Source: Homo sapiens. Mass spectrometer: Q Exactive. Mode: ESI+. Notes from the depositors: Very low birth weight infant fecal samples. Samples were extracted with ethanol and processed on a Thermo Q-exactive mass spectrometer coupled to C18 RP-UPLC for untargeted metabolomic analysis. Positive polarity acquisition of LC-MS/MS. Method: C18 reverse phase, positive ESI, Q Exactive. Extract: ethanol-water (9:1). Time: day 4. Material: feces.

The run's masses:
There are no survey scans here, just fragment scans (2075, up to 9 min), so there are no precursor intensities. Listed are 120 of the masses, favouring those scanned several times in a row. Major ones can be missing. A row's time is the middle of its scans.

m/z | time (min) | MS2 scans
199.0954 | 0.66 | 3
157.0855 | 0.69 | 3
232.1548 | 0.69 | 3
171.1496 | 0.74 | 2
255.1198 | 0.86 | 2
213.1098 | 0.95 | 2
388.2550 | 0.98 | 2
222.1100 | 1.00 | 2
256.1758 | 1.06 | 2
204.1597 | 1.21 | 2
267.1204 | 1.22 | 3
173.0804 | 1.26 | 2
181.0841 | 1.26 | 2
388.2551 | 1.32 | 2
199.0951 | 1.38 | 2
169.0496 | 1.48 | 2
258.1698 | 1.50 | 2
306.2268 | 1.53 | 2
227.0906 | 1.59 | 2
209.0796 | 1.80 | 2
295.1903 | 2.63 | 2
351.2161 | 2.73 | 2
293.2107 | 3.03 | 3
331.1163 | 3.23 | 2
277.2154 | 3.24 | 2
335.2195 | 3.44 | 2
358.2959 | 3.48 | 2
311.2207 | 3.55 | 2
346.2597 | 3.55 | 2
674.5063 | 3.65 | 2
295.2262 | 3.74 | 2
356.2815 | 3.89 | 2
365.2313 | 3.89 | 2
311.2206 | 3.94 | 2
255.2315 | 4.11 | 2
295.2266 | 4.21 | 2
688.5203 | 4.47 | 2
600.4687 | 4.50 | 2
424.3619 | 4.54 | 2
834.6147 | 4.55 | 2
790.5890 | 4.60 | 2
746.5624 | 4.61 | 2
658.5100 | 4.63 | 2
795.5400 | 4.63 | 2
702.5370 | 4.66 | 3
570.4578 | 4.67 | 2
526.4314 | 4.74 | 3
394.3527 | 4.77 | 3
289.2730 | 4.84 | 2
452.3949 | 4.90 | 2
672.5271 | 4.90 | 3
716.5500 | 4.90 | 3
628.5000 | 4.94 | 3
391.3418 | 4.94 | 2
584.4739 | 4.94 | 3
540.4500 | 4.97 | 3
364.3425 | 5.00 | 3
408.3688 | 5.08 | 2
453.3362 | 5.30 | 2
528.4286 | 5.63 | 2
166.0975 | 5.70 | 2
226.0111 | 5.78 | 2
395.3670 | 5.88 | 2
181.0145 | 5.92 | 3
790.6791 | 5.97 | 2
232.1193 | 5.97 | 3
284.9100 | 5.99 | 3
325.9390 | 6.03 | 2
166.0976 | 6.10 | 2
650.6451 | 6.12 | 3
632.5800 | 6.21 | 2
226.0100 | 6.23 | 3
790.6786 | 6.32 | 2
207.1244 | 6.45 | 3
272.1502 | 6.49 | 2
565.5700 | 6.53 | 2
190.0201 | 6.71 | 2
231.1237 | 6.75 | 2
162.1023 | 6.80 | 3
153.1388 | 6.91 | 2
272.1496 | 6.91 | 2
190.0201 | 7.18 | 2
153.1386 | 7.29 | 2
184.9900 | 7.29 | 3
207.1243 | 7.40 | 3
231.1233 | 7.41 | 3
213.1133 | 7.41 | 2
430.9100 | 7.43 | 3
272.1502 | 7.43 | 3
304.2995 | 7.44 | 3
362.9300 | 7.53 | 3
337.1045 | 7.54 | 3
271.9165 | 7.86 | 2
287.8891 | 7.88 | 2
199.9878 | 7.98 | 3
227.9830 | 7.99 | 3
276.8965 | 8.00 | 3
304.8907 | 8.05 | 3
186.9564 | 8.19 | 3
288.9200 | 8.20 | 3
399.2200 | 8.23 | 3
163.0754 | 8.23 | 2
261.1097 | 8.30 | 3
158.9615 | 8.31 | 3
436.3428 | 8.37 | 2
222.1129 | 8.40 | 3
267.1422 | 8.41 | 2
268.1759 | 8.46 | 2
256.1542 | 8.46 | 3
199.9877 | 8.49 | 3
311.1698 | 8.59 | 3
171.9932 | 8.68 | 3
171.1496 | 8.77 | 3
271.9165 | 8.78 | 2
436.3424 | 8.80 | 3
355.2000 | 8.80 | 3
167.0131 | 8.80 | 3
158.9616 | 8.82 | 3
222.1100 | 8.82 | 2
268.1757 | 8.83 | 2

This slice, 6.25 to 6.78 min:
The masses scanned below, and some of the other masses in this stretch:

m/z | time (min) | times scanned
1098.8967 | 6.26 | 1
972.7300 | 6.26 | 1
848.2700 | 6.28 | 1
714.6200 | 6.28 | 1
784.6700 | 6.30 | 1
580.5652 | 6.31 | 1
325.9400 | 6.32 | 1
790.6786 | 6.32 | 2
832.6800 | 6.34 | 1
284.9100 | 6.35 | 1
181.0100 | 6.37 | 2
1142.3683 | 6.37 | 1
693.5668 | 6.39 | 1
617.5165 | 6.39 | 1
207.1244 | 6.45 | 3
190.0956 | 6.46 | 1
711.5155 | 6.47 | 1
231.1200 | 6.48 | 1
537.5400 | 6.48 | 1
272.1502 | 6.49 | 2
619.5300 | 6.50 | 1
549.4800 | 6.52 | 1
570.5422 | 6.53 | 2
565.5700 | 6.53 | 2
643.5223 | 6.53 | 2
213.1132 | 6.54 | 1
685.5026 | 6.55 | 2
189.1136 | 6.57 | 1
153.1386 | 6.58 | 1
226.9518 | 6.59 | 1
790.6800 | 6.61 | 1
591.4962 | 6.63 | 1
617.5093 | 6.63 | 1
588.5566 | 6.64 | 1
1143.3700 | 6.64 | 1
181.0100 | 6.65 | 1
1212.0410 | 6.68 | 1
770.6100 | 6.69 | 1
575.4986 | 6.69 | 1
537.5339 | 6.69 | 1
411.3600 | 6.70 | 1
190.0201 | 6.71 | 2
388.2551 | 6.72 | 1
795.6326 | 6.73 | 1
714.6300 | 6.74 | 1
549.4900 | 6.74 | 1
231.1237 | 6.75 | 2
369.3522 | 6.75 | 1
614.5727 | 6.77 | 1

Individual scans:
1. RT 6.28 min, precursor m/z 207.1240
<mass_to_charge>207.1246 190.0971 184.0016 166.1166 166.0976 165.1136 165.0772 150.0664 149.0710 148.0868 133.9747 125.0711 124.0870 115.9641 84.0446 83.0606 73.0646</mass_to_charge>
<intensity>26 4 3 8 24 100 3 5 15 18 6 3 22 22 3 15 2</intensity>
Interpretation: Ion formula C10H15N4O+; adduct and structure open.
Fragment ions: 83.0606 = C4H7N2+; 124.0870 = C6H10N3+; 148.0868 = C8H10N3+; 149.0710 = C8H9N2O+; 150.0664 = C7H8N3O+; 165.1136 = C8H13N4+; 166.0976 = C8H12N3O+; 207.1246 = C10H15N4O+ precursor

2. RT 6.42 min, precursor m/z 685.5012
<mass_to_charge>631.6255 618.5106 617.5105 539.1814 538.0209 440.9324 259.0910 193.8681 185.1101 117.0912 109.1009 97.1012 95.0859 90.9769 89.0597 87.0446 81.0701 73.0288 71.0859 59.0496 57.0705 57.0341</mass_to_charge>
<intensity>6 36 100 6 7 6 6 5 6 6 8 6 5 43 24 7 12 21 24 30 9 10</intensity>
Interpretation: Fragments with one fitting formula: 109.1009 C8H13+, 97.1012 C7H13+, 95.0859 C7H11+, 89.0597 C4H9O2+, 87.0446 C4H7O2+, 81.0701 C6H9+, 73.0288 C3H5O2+, 71.0859 C5H11+, 59.0496 C3H7O+, 57.0705 C4H9+, 57.0341 C3H5O+. Often a marker: 89.0597 (polyethylene glycol unit); isomers are possible.

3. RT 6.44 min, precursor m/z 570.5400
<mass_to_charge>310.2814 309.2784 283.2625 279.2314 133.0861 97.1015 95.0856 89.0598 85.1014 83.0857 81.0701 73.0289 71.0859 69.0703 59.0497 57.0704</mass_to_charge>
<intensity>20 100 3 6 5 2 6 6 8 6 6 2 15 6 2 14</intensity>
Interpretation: Fragments with one fitting formula: 95.0856 C7H11+, 89.0598 C4H9O2+, 85.1014 C6H13+, 83.0857 C6H11+, 81.0701 C6H9+, 71.0859 C5H11+, 69.0703 C5H9+, 57.0704 C4H9+.

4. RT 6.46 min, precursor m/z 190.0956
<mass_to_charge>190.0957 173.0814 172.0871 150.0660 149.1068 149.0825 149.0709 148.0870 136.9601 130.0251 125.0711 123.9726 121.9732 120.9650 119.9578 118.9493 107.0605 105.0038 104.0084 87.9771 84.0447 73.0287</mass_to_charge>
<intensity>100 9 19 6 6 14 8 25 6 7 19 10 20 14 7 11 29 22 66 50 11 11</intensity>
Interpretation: Fragments with one fitting formula: 107.0605 C6H7N2+, 84.0447 C4H6NO+. Often a marker: 84.0447 (glutamate or glutamine fragment); isomers are possible.

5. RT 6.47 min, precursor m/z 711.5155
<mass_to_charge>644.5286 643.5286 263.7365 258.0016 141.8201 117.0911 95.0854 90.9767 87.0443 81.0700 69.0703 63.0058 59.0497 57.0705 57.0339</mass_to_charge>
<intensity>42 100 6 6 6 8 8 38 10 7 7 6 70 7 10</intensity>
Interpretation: Fragments with one fitting formula: 95.0854 C7H11+, 87.0443 C4H7O2+, 81.0700 C6H9+, 69.0703 C5H9+, 59.0497 C3H7O+, 57.0705 C4H9+, 57.0339 C3H5O+.

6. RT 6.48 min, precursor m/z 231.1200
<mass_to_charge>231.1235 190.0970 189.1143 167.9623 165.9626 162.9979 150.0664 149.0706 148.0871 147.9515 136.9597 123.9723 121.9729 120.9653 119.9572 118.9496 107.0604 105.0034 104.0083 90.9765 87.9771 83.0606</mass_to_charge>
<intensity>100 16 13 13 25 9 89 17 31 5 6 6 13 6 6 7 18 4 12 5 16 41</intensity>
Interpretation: Fragments with one fitting formula: 107.0604 C6H7N2+, 83.0606 C4H7N2+.

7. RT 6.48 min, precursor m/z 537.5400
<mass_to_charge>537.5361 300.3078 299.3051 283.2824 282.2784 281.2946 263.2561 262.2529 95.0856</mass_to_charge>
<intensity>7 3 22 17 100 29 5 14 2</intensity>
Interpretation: [M+H]+ of C34H68N2O2; probably N-[2-(hexadecanoylamino)ethyl]hexadecanamide, CCCCCCCCCCCCCCCC(=O)NCCNC(=O)CCCCCCCCCCCCCCC or a near isomer. Likely class: Fatty Acyls.
Fragment ions: 262.2529 = C18H32N+; 281.2946 = C18H37N2+; 282.2784 = C18H36NO+; 299.3051 = C18H39N2O+; 537.5361 = C34H69N2O2+ precursor

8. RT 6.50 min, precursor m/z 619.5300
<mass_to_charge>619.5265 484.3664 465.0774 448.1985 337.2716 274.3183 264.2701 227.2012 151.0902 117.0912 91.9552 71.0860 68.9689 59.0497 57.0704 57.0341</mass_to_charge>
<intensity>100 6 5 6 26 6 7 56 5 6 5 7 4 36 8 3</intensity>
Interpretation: Tentative composition C39H71O5+.
Fragment ions: 57.0341 = C3H5O+; 57.0704 = C4H9+; 59.0497 = C3H7O+; 71.0860 = C5H11+; 117.0912 = C6H13O2+; 227.2012 = C14H27O2+; 619.5265 = C39H71O5+ precursor

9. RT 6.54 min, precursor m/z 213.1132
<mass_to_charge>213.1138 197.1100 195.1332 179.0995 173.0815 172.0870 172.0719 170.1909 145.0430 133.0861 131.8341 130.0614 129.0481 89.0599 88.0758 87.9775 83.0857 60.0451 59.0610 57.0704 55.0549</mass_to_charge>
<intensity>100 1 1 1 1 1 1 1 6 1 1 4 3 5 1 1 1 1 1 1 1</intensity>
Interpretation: Fragments with one fitting formula: 89.0599 C4H9O2+, 88.0758 C4H10NO+, 83.0857 C6H11+, 60.0451 C2H6NO+, 59.0610 C2H7N2+, 57.0704 C4H9+, 55.0549 C4H7+. Often a marker: 89.0599 (polyethylene glycol unit); isomers are possible.

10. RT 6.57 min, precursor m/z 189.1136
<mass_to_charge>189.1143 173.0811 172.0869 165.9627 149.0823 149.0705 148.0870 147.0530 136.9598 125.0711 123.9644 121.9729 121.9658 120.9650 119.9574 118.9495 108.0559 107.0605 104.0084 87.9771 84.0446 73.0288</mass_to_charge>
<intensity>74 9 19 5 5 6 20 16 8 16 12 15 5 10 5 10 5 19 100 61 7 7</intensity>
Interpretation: Tentative composition C10H13N4+. Some main peaks are unassigned, so the spectrum may be mixed.

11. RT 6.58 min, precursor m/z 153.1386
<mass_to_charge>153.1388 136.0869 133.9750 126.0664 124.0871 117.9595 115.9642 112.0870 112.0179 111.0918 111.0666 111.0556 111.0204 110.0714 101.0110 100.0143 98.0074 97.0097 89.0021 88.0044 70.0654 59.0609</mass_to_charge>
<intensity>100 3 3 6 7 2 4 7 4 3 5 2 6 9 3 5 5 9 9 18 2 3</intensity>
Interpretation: Tentative composition C9H17N2+. This scan alone may not settle the call.

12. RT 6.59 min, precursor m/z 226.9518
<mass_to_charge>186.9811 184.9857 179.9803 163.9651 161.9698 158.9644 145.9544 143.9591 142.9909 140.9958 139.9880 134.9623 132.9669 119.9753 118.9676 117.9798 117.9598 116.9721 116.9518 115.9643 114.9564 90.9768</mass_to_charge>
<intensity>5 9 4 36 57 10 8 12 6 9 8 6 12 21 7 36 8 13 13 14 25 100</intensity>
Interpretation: Likely salt cluster ion.

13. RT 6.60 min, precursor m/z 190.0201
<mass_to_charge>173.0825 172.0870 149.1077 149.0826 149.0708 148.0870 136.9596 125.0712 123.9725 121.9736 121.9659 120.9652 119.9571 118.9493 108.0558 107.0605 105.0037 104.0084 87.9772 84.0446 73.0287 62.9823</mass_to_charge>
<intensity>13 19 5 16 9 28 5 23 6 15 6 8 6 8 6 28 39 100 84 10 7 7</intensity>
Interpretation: Not annotated.

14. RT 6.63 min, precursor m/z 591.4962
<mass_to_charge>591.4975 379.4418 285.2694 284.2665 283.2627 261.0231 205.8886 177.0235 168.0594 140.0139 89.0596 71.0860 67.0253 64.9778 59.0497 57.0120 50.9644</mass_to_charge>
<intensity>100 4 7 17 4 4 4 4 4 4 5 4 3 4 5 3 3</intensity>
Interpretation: Tentative composition C35H68NaO5+. This ion alone may not settle the call.

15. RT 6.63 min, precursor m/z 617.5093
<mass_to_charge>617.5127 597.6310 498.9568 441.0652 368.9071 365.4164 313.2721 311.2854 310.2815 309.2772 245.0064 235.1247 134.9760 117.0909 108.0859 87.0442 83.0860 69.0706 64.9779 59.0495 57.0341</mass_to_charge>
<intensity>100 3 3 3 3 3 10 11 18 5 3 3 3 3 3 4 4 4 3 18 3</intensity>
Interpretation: Tentative composition C37H70NaO5+. This ion alone may not settle the call.

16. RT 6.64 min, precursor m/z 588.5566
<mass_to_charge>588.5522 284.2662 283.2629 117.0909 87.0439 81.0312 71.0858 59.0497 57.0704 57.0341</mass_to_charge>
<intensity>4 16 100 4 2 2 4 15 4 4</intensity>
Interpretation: Tentatively 2-[2-(2-tridecoxyethoxy)ethoxy]ethyl hexadecanoate, CCCCCCCCCCCCCCCC(=O)OCCOCCOCCOCCCCCCCCCCCCC or a related isomer (C35H70O5, [M+NH4]+).
Fragment ions: 57.0341 = C3H5O+; 59.0497 = C3H7O+; 71.0858 = C5H11+; 283.2629 = C18H35O2+; 588.5522 = C35H74NO5+ precursor

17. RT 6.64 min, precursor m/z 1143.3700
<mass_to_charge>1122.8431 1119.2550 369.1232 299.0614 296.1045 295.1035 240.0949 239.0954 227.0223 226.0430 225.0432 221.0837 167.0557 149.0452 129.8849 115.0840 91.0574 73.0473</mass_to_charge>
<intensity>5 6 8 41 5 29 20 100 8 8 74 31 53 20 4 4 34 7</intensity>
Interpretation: Likely siloxane background ion.

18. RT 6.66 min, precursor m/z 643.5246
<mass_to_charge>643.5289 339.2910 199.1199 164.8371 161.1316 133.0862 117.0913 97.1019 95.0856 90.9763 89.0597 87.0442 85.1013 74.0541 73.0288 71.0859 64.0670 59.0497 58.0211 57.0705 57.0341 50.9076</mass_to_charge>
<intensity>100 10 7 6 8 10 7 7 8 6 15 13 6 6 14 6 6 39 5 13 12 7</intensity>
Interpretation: Tentative composition C39H72NaO5+.
Fragment ions: 57.0341 = C3H5O+; 57.0705 = C4H9+; 59.0497 = C3H7O+; 71.0859 = C5H11+; 73.0288 = C3H5O2+; 85.1013 = C6H13+; 87.0442 = C4H7O2+; 95.0856 = C7H11+; 97.1019 = C7H13+; 117.0913 = C6H13O2+; 161.1316 = C12H17+; 339.2910 = C21H39O3+; 643.5289 = C39H72NaO5+ precursor

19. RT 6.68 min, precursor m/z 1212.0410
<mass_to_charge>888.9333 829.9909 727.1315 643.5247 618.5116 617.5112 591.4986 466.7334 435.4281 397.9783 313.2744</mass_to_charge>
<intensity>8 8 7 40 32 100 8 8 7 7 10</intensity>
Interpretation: Tentative composition C74H140NaO10+. Some main peaks are unassigned, so the spectrum may be mixed.

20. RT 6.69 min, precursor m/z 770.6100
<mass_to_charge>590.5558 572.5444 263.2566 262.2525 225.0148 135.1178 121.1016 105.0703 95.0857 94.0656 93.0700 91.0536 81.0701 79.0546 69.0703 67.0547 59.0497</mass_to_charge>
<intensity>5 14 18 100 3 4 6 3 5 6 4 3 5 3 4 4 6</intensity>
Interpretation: Lipid HexCer 38:2;O3 (C44H83NO9, [M+H]+); chains and positions are not fixed.
Fragment ions: 59.0497 = C3H7O+; 81.0701 = C6H9+; 94.0656 = C6H8N+; 95.0857 = C7H11+; 121.1016 = C9H13+; 262.2525 = C18H32N+; 572.5444 = C38H70NO2+

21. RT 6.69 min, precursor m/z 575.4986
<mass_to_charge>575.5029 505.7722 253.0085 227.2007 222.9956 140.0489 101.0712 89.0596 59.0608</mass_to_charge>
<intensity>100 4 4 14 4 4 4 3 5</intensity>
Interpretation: Formula candidates: C32H67N2O6+ 0.10. Fragments with one fitting formula: 101.0712 C4H9N2O+, 89.0596 C4H9O2+, 59.0608 C2H7N2+. Often a marker: 89.0596 (polyethylene glycol unit); isomers are possible.

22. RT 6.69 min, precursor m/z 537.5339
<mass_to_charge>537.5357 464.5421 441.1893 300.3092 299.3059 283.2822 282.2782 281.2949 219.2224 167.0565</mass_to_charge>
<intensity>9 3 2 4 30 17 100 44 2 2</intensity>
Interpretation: Tentatively N-[2-(hexadecanoylamino)ethyl]hexadecanamide, CCCCCCCCCCCCCCCC(=O)NCCNC(=O)CCCCCCCCCCCCCCC or a related isomer (C34H68N2O2, [M+H]+). Likely class: Fatty Acyls.
Fragment ions: 281.2949 = C18H37N2+; 282.2782 = C18H36NO+; 299.3059 = C18H39N2O+; 537.5357 = C34H69N2O2+ precursor

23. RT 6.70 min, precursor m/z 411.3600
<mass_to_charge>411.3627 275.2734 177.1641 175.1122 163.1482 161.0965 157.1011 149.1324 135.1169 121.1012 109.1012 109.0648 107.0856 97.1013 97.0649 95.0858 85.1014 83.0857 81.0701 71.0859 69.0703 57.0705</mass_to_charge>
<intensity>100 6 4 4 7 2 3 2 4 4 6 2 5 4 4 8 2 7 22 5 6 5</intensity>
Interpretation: Ion C29H47O+, likely [M+H]+ of C29H46O; structure open. Likely class: Steroids and steroid derivatives.
Structure candidates for C29H46O [M+H]+, most likely first: 40% Stigmasta-4,6-dien-3-one, CCC(CCC(C)C1CCC2C3C=CC4=CC(=O)CCC4(C)C3CCC12C)C(C)C; 6% Stigmasta-3,5-dien-7-one, CCC(CCC(C)C1CCC2C3C(=O)C=C4C=CCCC4(C)C3CCC12C)C(C)C; 4% CCC(CCC(C)C1CCC2C3CC(=O)C4=CC=CCC4(C)C3CCC12C)C(C)C; 50% not listed
Fragment ions: 57.0705 = C4H9+; 69.0703 = C5H9+; 71.0859 = C5H11+; 81.0701 = C6H9+; 83.0857 = C6H11+; 85.1014 = C6H13+; 95.0858 = C7H11+; 97.0649 = C6H9O+; 97.1013 = C7H13+; 107.0856 = C8H11+; 109.0648 = C7H9O+; 109.1012 = C8H13+; 121.1012 = C9H13+; 135.1169 = C10H15+; 149.1324 = C11H17+; 157.1011 = C12H13+; 161.0965 = C11H13O+; 163.1482 = C12H19+; 175.1122 = C12H15O+; 177.1641 = C13H21+; 275.2734 = C20H35+; 411.3627 = C29H47O+ precursor

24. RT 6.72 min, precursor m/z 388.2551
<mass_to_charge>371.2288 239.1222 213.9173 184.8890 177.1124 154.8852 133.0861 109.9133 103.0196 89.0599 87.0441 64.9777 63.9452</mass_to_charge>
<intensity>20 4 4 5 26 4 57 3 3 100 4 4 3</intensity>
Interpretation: Likely Octaethylene glycol, OCCOCCOCCOCCOCCOCCOCCOCCO (C16H34O9, [M+NH4]+). Likely class: Organooxygen compounds.
Structure candidates for C16H34O9 [M+NH4]+, most likely first: 89% Octaethylene glycol, OCCOCCOCCOCCOCCOCCOCCOCCO; 11% not listed
Fragment ions: 89.0599 = C4H9O2+; 133.0861 = C6H13O3+; 177.1124 = C8H17O4+; 371.2288 = C16H35O9+

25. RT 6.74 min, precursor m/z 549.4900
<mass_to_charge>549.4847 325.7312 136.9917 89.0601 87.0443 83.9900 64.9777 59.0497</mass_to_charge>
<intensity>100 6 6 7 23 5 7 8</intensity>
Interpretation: Formula candidates: C35H65O4+ 0.16. Fragments with one fitting formula: 89.0601 C4H9O2+, 87.0443 C4H7O2+, 59.0497 C3H7O+. Often a marker: 89.0601 (polyethylene glycol unit); isomers are possible.

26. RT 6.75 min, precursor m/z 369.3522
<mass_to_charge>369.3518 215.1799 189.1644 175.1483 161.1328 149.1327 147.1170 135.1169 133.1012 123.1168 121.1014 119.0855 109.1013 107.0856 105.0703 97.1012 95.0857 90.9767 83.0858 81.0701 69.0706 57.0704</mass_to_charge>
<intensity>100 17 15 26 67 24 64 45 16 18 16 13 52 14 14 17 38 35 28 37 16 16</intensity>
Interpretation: Ion formula C27H45+; adduct and structure open. Likely class: Steroids and steroid derivatives.
Fragment ions: 57.0704 = C4H9+; 69.0706 = C5H9+; 81.0701 = C6H9+; 83.0858 = C6H11+; 95.0857 = C7H11+; 97.1012 = C7H13+; 105.0703 = C8H9+; 107.0856 = C8H11+; 109.1013 = C8H13+; 119.0855 = C9H11+; 121.1014 = C9H13+; 123.1168 = C9H15+; 133.1012 = C10H13+; 135.1169 = C10H15+; 147.1170 = C11H15+; 149.1327 = C11H17+; 161.1328 = C12H17+; 175.1483 = C13H19+; 189.1644 = C14H21+; 215.1799 = C16H23+; 369.3518 = C27H45+ precursor

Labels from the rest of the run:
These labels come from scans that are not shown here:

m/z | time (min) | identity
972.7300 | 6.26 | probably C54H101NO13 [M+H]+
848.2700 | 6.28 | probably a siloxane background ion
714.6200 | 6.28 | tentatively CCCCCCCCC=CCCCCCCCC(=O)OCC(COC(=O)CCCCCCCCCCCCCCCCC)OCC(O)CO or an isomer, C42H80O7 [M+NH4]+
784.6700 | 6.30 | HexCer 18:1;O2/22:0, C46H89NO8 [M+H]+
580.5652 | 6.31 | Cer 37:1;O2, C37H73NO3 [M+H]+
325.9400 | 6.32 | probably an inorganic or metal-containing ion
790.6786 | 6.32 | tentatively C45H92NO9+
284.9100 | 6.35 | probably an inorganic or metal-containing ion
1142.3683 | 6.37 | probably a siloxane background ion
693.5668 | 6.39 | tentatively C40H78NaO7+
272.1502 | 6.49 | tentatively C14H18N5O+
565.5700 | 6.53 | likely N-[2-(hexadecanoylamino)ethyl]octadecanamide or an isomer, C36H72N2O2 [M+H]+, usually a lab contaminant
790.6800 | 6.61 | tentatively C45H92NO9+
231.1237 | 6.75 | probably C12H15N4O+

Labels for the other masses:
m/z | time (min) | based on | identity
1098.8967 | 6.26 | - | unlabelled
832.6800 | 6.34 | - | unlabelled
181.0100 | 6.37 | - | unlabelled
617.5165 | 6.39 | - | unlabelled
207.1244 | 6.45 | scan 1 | C10H15N4O+
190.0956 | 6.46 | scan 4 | unlabelled
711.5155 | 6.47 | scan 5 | unlabelled
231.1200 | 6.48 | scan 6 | unlabelled
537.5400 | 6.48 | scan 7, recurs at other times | likely N-[2-(hexadecanoylamino)ethyl]hexadecanamide or an isomer, C34H68N2O2 [M+H]+, usually a lab contaminant (perhaps background, or a peak's tail)
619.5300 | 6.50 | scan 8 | tentatively C39H71O5+
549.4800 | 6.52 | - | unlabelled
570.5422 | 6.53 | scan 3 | unlabelled
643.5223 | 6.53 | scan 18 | tentatively C39H72NaO5+
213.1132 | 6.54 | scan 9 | unlabelled
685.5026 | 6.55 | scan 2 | unlabelled
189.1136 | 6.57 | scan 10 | tentatively C10H13N4+ (the spectrum may be mixed)
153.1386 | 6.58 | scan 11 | tentatively C9H17N2+
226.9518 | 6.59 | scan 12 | probably a salt cluster ion
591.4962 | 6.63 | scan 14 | tentatively C35H68NaO5+
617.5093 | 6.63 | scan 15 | tentatively C37H70NaO5+
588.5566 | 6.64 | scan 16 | tentatively 2-[2-(2-tridecoxyethoxy)ethoxy]ethyl hexadecanoate or an isomer, C35H70O5 [M+NH4]+, usually a lab contaminant
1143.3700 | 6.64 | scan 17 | probably a siloxane background ion
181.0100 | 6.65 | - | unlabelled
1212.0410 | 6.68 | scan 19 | tentatively C74H140NaO10+ (the spectrum may be mixed)
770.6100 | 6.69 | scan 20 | HexCer 38:2;O3, C44H83NO9 [M+H]+
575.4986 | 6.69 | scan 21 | unlabelled
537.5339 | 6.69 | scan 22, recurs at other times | tentatively N-[2-(hexadecanoylamino)ethyl]hexadecanamide or an isomer, C34H68N2O2 [M+H]+, usually a lab contaminant (perhaps background, or a peak's tail)
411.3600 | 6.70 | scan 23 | probably C29H46O [M+H]+
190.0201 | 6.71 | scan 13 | unlabelled
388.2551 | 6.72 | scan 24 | likely Octaethylene glycol, C16H34O9 [M+NH4]+, usually a lab contaminant
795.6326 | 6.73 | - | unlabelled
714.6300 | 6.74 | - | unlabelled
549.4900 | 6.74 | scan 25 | unlabelled
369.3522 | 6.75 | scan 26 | C27H45+
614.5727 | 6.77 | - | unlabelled